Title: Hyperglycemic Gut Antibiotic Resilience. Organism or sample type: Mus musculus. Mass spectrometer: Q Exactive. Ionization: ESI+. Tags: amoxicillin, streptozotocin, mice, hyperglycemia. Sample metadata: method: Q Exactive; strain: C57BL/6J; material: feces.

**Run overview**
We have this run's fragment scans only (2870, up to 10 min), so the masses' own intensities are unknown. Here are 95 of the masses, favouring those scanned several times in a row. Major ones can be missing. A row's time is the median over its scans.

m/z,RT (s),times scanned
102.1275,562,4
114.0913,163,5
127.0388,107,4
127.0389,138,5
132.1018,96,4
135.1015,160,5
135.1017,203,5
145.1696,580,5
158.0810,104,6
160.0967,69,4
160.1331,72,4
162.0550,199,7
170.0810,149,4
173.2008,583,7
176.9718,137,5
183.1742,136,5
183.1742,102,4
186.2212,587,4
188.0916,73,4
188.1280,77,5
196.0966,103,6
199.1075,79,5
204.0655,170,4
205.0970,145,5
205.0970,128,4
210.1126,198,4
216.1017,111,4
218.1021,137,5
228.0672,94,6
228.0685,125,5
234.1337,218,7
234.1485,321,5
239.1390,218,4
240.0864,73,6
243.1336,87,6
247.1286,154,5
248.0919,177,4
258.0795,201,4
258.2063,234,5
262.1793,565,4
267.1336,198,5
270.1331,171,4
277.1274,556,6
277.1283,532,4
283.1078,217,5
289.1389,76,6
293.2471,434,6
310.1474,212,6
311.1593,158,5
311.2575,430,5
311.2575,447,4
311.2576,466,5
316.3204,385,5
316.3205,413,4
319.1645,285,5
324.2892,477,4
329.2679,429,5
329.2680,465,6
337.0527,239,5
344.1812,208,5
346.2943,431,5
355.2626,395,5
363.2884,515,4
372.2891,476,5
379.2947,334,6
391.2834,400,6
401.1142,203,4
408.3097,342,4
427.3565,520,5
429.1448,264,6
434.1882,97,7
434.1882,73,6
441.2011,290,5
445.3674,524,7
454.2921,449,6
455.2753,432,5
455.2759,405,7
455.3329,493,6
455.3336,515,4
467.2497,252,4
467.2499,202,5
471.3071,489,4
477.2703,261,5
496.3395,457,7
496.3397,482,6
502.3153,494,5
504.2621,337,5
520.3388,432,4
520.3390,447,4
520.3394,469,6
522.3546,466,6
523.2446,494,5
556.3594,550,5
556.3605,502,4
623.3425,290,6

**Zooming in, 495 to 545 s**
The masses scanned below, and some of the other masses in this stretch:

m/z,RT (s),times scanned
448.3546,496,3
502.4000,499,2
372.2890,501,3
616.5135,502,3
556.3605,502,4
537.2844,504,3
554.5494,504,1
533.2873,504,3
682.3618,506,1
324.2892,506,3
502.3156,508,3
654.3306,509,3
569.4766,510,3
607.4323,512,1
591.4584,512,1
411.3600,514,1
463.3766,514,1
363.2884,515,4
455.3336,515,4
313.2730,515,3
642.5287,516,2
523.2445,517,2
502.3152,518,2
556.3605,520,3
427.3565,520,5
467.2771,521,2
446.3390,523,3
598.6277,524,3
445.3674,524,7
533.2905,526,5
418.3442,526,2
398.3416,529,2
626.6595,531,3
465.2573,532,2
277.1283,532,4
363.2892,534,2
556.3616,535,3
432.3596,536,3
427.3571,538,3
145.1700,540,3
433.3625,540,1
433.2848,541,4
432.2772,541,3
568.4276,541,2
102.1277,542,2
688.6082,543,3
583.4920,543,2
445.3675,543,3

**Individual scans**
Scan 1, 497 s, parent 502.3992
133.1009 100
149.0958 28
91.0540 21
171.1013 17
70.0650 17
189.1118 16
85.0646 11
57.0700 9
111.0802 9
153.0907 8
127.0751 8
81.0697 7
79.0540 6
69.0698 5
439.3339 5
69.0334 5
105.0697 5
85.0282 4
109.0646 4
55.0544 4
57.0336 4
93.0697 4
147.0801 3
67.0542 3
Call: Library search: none. Formula candidates: C30H52N3O3+ 0.32; C28H57NO4P+ 0.22. Small ions: 171.1013 C9H15O3+, 149.0958 C10H13O+, 133.1009 C10H13+, 127.0751 C7H11O2+, 111.0802 C7H11O+, 91.0540 C7H7+, 85.0646 C5H9O+, 81.0697 C6H9+, 79.0540 C6H7+, 70.0650 C4H8N+, 69.0698 C5H9+, 57.0700 C4H9+. Possible markers: 91.0540 (benzyl or tropylium), 70.0650 (proline immonium).

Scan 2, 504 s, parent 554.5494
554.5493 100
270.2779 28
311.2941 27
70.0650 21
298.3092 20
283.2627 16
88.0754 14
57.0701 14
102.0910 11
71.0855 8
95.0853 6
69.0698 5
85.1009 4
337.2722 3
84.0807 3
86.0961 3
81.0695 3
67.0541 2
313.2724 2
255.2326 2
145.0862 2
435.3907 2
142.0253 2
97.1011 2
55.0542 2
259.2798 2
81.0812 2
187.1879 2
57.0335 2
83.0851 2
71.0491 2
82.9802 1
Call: Ion formula C35H72NO3+; adduct and structure open.
Peak assignments: 554.5493 = precursor; 313.2724 = C19H37O3+; 311.2941 = C20H39O2+; 298.3092 = C19H40NO+; 283.2627 = C18H35O2+; 270.2779 = C17H36NO+; 145.0862 = C7H13O3+; 97.1011 = C7H13+; 95.0853 = C7H11+; 85.1009 = C6H13+; 83.0851 = C6H11+; 81.0695 = C6H9+; 71.0855 = C5H11+; 71.0491 = C4H7O+; 69.0698 = C5H9+; 67.0541 = C5H7+; 57.0701 = C4H9+; 57.0335 = C3H5O+; 55.0542 = C4H7+

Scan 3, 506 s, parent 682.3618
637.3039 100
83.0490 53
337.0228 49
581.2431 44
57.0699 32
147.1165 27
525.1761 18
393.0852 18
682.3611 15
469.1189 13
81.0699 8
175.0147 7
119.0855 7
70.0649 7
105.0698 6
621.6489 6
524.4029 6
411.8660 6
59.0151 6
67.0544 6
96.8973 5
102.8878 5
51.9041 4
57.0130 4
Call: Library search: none. No confident formula. Losses from the precursor: C2H7N to 637.3039. Small ions: 147.1165 C11H15+, 119.0855 C9H11+, 105.0698 C8H9+, 83.0490 C5H7O+, 81.0699 C6H9+, 70.0649 C4H8N+, 67.0544 C5H7+, 57.0699 C4H9+.

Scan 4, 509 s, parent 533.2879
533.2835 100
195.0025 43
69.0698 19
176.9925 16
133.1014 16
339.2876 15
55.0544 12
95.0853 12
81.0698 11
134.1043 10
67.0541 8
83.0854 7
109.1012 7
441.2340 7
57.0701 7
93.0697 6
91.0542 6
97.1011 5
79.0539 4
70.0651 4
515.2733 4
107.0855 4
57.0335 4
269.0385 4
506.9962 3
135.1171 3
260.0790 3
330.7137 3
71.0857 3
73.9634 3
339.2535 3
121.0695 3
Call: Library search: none. No confident formula. Small ions: 135.1171 C10H15+, 133.1014 C10H13+, 109.1012 C8H13+, 107.0855 C8H11+, 97.1011 C7H13+, 95.0853 C7H11+, 93.0697 C7H9+, 91.0542 C7H7+, 83.0854 C6H11+, 81.0698 C6H9+, 79.0539 C6H7+, 71.0857 C5H11+, 70.0651 C4H8N+, 69.0698 C5H9+, 67.0541 C5H7+, 57.0701 C4H9+, 57.0335 C3H5O+, 55.0544 C4H7+.

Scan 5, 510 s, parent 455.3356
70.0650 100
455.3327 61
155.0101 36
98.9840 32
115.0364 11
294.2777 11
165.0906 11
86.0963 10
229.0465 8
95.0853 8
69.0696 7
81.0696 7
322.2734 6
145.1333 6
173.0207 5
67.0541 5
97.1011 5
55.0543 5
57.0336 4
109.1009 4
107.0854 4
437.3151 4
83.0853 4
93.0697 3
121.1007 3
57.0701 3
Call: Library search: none. No confident formula. Small ions: 145.1333 C7H17N2O+, 95.0853 C7H11+, 86.0963 C5H12N+, 81.0696 C6H9+, 70.0650 C4H8N+, 69.0696 C5H9+, 67.0541 C5H7+. Possible markers: 70.0650 (proline immonium).

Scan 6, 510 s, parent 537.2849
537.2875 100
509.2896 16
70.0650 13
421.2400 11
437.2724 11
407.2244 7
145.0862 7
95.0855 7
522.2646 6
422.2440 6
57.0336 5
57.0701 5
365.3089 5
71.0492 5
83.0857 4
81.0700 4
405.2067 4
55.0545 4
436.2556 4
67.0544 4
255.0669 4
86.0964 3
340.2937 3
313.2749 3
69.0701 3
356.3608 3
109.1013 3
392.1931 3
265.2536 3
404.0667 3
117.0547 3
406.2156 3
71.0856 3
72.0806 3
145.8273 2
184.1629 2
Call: Tentative composition C33H37N4O3+. This scan alone may not settle the call.
Chance of each structure for C33H36N4O3 [M+H]+: 0.13 C=Cc1c(C)c2cc3nc(c(C)c4nc(cc5[nH]c(cc1[nH]2)c(C)c5CC)C(C)=C4)C(CCC(=O)OC=O)C3C; 0.07 C=Cc1c2[nH]c(c1C)C=C1NC(=C3CC(=O)OC(=O)c4c3[nH]c(c4C)C=c3[nH]c(c(C)c3CC)=C2)C(CC)C1C; 0.80 something else
Peak assignments: 537.2875 = precursor; 509.2896 = C32H37N4O2+ (loss of CO); 437.2724 = C31H35NO+•; 422.2440 = C25H32N3O3+ (loss of C8H5N); 421.2400 = C30H31NO+•; 407.2244 = C29H29NO+•; 406.2156 = C29H28NO+ (loss of C4H9N3O2); 405.2067 = C27H25N4+ (loss of C6H12O3); 145.0862 = C7H13O3+; 117.0547 = C5H9O3+; 109.1013 = C8H13+; 95.0855 = C7H11+; 86.0964 = C5H12N+; 83.0857 = C6H11+; 81.0700 = C6H9+; 72.0806 = C4H10N+; 71.0856 = C5H11+; 71.0492 = C4H7O+; 70.0650 = C4H8N+; 69.0701 = C5H9+; 67.0544 = C5H7+; 57.0701 = C4H9+; 57.0336 = C3H5O+; 55.0545 = C4H7+

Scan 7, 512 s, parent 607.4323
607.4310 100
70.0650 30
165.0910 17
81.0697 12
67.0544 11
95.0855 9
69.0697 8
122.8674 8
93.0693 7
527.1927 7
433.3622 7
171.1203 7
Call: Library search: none. Formula candidates: C34H59N2O7+ 0.21. Small ions: 165.0910 C10H13O2+, 95.0855 C7H11+, 93.0693 C7H9+, 81.0697 C6H9+, 70.0650 C4H8N+, 69.0697 C5H9+, 67.0544 C5H7+. Possible markers: 70.0650 (proline immonium).

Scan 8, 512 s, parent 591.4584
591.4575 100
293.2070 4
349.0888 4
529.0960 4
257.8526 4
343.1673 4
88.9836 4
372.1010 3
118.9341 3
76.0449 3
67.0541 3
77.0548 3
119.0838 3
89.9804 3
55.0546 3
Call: Tentative composition C34H64NaO6+. This ion alone may not settle the call.

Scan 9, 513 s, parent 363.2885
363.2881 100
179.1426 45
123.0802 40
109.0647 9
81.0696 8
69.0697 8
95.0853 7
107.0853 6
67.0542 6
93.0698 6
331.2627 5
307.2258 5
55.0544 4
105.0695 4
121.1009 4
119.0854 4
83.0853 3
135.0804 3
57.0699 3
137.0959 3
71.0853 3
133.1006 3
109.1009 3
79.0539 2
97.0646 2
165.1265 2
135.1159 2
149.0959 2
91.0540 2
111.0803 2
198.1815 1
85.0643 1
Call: Tentatively methyl 11-(3,4-dimethyl-5-pentylfuran-2-yl)undec-10-enoate, CCCCCc1oc(C=CCCCCCCCCC(=O)OC)c(C)c1C or a related isomer (C23H38O3, [M+H]+).
Peak assignments: 363.2881 = precursor; 331.2627 = C22H35O2+ (loss of CH4O); 307.2258 = C19H31O3+ (loss of C4H8); 179.1426 = C12H19O+ (loss of C11H20O2); 137.0959 = C9H13O+; 135.0804 = C9H11O+; 133.1006 = C10H13+; 123.0802 = C8H11O+; 121.1009 = C9H13+; 119.0854 = C9H11+; 109.1009 = C8H13+; 109.0647 = C7H9O+; 107.0853 = C8H11+; 105.0695 = C8H9+; 97.0646 = C6H9O+; 95.0853 = C7H11+; 93.0698 = C7H9+; 83.0853 = C6H11+; 81.0696 = C6H9+; 79.0539 = C6H7+; 71.0853 = C5H11+; 69.0697 = C5H9+; 67.0542 = C5H7+; 57.0699 = C4H9+; 55.0544 = C4H7+

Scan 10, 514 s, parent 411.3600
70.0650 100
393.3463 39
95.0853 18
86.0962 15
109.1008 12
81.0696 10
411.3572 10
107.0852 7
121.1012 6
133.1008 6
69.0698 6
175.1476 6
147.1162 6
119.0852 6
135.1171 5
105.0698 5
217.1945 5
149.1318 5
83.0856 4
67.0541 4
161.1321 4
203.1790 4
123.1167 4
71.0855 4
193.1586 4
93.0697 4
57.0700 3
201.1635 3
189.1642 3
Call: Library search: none. No confident formula. Small ions: 147.1162 C11H15+, 133.1008 C10H13+, 121.1012 C9H13+, 119.0852 C9H11+, 109.1008 C8H13+, 107.0852 C8H11+, 95.0853 C7H11+, 86.0962 C5H12N+, 81.0696 C6H9+, 70.0650 C4H8N+, 69.0698 C5H9+. Possible markers: 70.0650 (proline immonium).

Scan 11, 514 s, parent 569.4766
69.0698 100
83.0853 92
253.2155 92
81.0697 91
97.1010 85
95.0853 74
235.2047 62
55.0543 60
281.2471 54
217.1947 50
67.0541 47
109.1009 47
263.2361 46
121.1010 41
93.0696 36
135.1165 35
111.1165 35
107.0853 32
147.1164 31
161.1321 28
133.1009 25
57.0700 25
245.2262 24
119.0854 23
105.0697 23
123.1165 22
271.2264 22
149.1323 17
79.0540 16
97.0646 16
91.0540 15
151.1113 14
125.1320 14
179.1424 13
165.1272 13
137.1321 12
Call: Tentative composition C34H65O6+.
Peak assignments: 281.2471 = C18H33O2+; 271.2264 = C16H31O3+; 263.2361 = C18H31O+; 253.2155 = C16H29O2+; 245.2262 = C18H29+; 235.2047 = C16H27O+; 217.1947 = C16H25+; 179.1424 = C12H19O+; 165.1272 = C11H17O+; 161.1321 = C12H17+; 151.1113 = C10H15O+; 149.1323 = C11H17+; 147.1164 = C11H15+; 137.1321 = C10H17+; 135.1165 = C10H15+; 133.1009 = C10H13+; 125.1320 = C9H17+; 123.1165 = C9H15+; 121.1010 = C9H13+; 119.0854 = C9H11+; 111.1165 = C8H15+; 109.1009 = C8H13+; 107.0853 = C8H11+; 105.0697 = C8H9+; 97.1010 = C7H13+; 97.0646 = C6H9O+; 95.0853 = C7H11+; 93.0696 = C7H9+; 91.0540 = C7H7+; 83.0853 = C6H11+; 81.0697 = C6H9+; 79.0540 = C6H7+; 69.0698 = C5H9+; 67.0541 = C5H7+; 57.0700 = C4H9+; 55.0543 = C4H7+

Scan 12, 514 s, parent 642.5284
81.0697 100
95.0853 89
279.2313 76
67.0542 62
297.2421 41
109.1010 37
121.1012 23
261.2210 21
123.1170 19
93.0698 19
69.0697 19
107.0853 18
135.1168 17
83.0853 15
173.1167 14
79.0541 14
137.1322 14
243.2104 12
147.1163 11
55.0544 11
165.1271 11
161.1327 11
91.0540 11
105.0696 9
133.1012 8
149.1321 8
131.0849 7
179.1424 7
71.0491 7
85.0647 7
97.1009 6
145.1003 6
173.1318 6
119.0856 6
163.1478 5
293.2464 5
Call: Tentative composition C37H72NO7+.
Peak assignments: 297.2421 = C18H33O3+; 293.2464 = C19H33O2+; 279.2313 = C18H31O2+; 261.2210 = C18H29O+; 243.2104 = C18H27+; 179.1424 = C12H19O+; 173.1318 = C13H17+; 173.1167 = C9H17O3+; 165.1271 = C11H17O+; 163.1478 = C12H19+; 161.1327 = C12H17+; 149.1321 = C11H17+; 147.1163 = C11H15+; 145.1003 = C11H13+; 137.1322 = C10H17+; 135.1168 = C10H15+; 133.1012 = C10H13+; 131.0849 = C10H11+; 123.1170 = C9H15+; 121.1012 = C9H13+; 119.0856 = C9H11+; 109.1010 = C8H13+; 107.0853 = C8H11+; 105.0696 = C8H9+; 97.1009 = C7H13+; 95.0853 = C7H11+; 93.0698 = C7H9+; 91.0540 = C7H7+; 85.0647 = C5H9O+; 83.0853 = C6H11+; 81.0697 = C6H9+; 79.0541 = C6H7+; 71.0491 = C4H7O+; 69.0697 = C5H9+; 67.0542 = C5H7+; 55.0544 = C4H7+

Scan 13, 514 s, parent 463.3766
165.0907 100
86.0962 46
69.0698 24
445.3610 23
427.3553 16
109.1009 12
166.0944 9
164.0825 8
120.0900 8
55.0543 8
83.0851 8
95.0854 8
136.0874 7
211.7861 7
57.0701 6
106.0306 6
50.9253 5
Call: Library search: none. No confident formula. Losses from the precursor: 2 H2O to 427.3553. Small ions: 109.1009 C8H13+, 95.0854 C7H11+, 86.0962 C5H12N+, 83.0851 C6H11+, 69.0698 C5H9+, 57.0701 C4H9+, 55.0543 C4H7+. Possible markers: 86.0962 (leucine or isoleucine immonium).

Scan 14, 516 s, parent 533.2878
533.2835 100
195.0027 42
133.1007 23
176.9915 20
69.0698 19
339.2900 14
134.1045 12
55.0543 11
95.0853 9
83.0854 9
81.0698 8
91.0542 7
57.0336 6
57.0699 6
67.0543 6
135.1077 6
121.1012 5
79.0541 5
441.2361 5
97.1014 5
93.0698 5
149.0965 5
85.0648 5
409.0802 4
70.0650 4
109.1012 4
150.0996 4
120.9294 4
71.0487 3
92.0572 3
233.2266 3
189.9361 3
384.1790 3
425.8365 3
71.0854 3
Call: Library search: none. No confident formula. Small ions: 149.0965 C10H13O+, 133.1007 C10H13+, 121.1012 C9H13+, 109.1012 C8H13+, 97.1014 C7H13+, 95.0853 C7H11+, 93.0698 C7H9+, 91.0542 C7H7+, 85.0648 C5H9O+, 83.0854 C6H11+, 81.0698 C6H9+, 79.0541 C6H7+, 71.0854 C5H11+, 70.0650 C4H8N+, 69.0698 C5H9+, 67.0543 C5H7+, 57.0699 C4H9+, 57.0336 C3H5O+, 55.0543 C4H7+. Possible markers: 91.0542 (benzyl or tropylium).

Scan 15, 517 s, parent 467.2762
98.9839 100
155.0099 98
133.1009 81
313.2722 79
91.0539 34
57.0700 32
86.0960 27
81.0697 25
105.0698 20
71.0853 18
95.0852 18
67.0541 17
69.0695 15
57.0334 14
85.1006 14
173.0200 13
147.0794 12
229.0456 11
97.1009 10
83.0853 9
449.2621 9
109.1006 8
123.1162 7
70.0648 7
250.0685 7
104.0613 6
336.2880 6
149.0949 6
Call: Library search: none. No confident formula. Small ions: 133.1009 C10H13+, 123.1162 C9H15+, 109.1006 C8H13+, 105.0698 C8H9+, 97.1009 C7H13+, 95.0852 C7H11+, 91.0539 C7H7+, 86.0960 C5H12N+, 85.1006 C6H13+, 83.0853 C6H11+, 81.0697 C6H9+, 71.0853 C5H11+, 70.0648 C4H8N+, 69.0695 C5H9+, 67.0541 C5H7+, 57.0700 C4H9+, 57.0334 C3H5O+. Possible markers: 91.0539 (benzyl or tropylium), 86.0960 (leucine or isoleucine immonium).

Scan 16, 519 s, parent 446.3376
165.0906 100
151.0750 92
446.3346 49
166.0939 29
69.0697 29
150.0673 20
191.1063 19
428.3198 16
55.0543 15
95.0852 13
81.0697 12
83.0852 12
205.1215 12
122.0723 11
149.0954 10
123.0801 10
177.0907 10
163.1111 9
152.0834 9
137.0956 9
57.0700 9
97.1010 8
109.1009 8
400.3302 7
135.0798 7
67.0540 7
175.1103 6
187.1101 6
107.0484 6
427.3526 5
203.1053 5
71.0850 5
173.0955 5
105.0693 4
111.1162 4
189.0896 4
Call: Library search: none. Formula candidates: C26H44N3O3+ 0.85; C24H49NO4P+ 0.14. Top candidate: [M+H]+ of C26H43N3O3. Under C26H44N3O3+: assigned ions: 400.3302 C25H42N3O+, 205.1215 C13H17O2+, 203.1053 C13H15O2+, 191.1063 C12H15O2+, 177.0907 C11H13O2+, 173.0955 C12H13O+, 165.0906 C10H13O2+, 163.1111 C11H15O+, 151.0750 C9H11O2+, 149.0954 C10H13O+, 137.0956 C9H13O+, 135.0798 C9H11O+, 123.0801 C8H11O+, 111.1162 C8H15+, 109.1009 C8H13+, 107.0484 C7H7O+, 105.0693 C8H9+, 97.1010 C7H13+, 95.0852 C7H11+, 83.0852 C6H11+, 81.0697 C6H9+, 71.0850 C5H11+, 69.0697 C5H9+, 67.0540 C5H7+, 57.0700 C4H9+, 55.0543 C4H7+.

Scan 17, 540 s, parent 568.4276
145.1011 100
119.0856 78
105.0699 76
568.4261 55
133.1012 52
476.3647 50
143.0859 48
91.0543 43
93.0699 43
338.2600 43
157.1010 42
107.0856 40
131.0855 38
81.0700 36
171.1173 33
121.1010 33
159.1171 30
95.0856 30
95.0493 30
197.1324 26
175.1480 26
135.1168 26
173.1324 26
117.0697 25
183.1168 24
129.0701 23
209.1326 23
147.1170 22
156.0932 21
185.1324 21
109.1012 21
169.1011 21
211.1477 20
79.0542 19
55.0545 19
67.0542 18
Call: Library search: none. Formula candidates: C36H59NO2P+ 0.12. Small ions: 173.1324 C13H17+, 169.1011 C13H13+, 159.1171 C12H15+, 157.1010 C12H13+, 147.1170 C11H15+, 145.1011 C11H13+, 143.0859 C11H11+, 135.1168 C10H15+, 133.1012 C10H13+, 131.0855 C10H11+, 129.0701 C10H9+, 121.1010 C9H13+, 119.0856 C9H11+, 117.0697 C9H9+, 109.1012 C8H13+, 107.0856 C8H11+, 105.0699 C8H9+, 95.0856 C7H11+, 95.0493 C6H7O+, 93.0699 C7H9+, 91.0543 C7H7+, 81.0700 C6H9+, 79.0542 C6H7+, 67.0542 C5H7+, 55.0545 C4H7+. Possible markers: 91.0543 (benzyl or tropylium).

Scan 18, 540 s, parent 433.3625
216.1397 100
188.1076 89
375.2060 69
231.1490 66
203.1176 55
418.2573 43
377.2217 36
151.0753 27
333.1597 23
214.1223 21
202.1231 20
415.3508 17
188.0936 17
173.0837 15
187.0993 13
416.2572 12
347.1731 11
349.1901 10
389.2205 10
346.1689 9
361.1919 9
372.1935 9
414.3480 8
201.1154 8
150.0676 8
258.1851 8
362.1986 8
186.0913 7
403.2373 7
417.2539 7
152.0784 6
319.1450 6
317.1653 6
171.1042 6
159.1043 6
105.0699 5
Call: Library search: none. No confident formula. Losses from the precursor: H2O to 415.3508. Small ions: 151.0753 C9H11O2+, 105.0699 C8H9+.

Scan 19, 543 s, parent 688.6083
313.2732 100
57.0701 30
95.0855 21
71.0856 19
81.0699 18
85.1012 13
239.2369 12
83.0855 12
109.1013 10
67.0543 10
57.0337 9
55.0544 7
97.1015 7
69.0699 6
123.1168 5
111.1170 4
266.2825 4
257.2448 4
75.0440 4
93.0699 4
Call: Ion C40H82NO7+, likely [M+NH4]+ of C40H78O7; structure open.
Chance of each structure for C40H78O7 [M+NH4]+: 0.06 CCCCCCCCCCCCCCCCCC(=O)OCC(O)COCC(O)COC(=O)CCCCCCCCCCCCCCC (in silico); 0.04 CCCCCCCCCCCCCCCCCC(=O)OCC(COC(=O)CCCCCCCCCCCCCCC)OCC(O)CO; 0.04 CCCCCCCCCCCCCCCCCC(=O)OCC(CO)OC(CO)COC(=O)CCCCCCCCCCCCCCC; 0.86 something else
Peak assignments: 313.2732 = C19H37O3+; 266.2825 = C18H36N+; 239.2369 = C16H31O+; 123.1168 = C9H15+; 111.1170 = C8H15+; 109.1013 = C8H13+; 97.1015 = C7H13+; 95.0855 = C7H11+; 85.1012 = C6H13+; 83.0855 = C6H11+; 81.0699 = C6H9+; 71.0856 = C5H11+; 69.0699 = C5H9+; 67.0543 = C5H7+; 57.0701 = C4H9+; 57.0337 = C3H5O+; 55.0544 = C4H7+

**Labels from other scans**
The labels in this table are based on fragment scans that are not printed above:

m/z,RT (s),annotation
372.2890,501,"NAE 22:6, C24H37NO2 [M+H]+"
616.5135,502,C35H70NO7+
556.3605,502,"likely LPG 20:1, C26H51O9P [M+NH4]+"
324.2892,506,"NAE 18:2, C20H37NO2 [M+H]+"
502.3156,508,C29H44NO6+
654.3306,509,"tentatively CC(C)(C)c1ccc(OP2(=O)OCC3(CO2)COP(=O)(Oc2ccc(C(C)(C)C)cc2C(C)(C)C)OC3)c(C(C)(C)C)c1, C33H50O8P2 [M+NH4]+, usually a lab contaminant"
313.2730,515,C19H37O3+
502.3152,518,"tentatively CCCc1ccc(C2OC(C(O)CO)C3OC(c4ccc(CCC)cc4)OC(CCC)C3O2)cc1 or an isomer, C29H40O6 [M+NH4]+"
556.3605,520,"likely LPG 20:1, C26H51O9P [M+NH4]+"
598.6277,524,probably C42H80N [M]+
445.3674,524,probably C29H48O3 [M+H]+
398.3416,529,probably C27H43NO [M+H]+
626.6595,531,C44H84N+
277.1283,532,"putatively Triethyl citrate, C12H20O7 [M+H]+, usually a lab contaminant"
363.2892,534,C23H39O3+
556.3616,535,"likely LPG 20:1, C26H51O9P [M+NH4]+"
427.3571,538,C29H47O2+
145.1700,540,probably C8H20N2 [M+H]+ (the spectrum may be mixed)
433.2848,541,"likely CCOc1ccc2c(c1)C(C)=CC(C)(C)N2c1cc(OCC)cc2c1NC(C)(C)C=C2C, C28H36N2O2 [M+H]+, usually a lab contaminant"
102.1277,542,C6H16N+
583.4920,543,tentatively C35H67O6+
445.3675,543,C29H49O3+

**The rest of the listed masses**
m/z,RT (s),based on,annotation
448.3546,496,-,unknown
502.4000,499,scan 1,unknown
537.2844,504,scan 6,tentatively C33H37N4O3+
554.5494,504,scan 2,C35H72NO3+
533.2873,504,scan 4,unknown
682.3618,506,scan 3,unknown
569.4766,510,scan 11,tentatively C34H65O6+
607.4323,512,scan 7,unknown
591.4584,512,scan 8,tentatively C34H64NaO6+
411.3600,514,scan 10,unknown
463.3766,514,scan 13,unknown
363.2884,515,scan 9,"tentatively methyl 11-(3,4-dimethyl-5-pentylfuran-2-yl)undec-10-enoate or an isomer, C23H38O3 [M+H]+"
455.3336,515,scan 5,unknown
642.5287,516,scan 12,tentatively C37H72NO7+
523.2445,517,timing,probably [M+K]+ of the molecule that gives 502.3152 (C29H40O6)
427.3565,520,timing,probably [M+H-H2O]+ of the molecule that gives 445.3674 (C29H48O3)
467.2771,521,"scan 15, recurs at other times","unknown (perhaps background, or a peak's tail)"
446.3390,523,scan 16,unknown
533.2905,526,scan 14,unknown
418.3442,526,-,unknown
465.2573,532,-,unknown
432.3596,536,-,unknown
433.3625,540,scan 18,unknown
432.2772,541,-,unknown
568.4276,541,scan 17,unknown
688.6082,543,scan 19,probably C40H78O7 [M+NH4]+

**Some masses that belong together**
- At 518 s, 2 masses probably come from one molecule, tentatively CCCc1ccc(C2OC(C(O)CO)C3OC(c4ccc(CCC)cc4)OC(CCC)C3O2)cc1 or an isomer (C29H40O6): 502.3152 [M+NH4]+ and 523.2445 [M+K]+.
- At 524 s, 2 masses probably come from one molecule, C29H48O3: 445.3674 [M+H]+ and 427.3565 [M+H-H2O]+.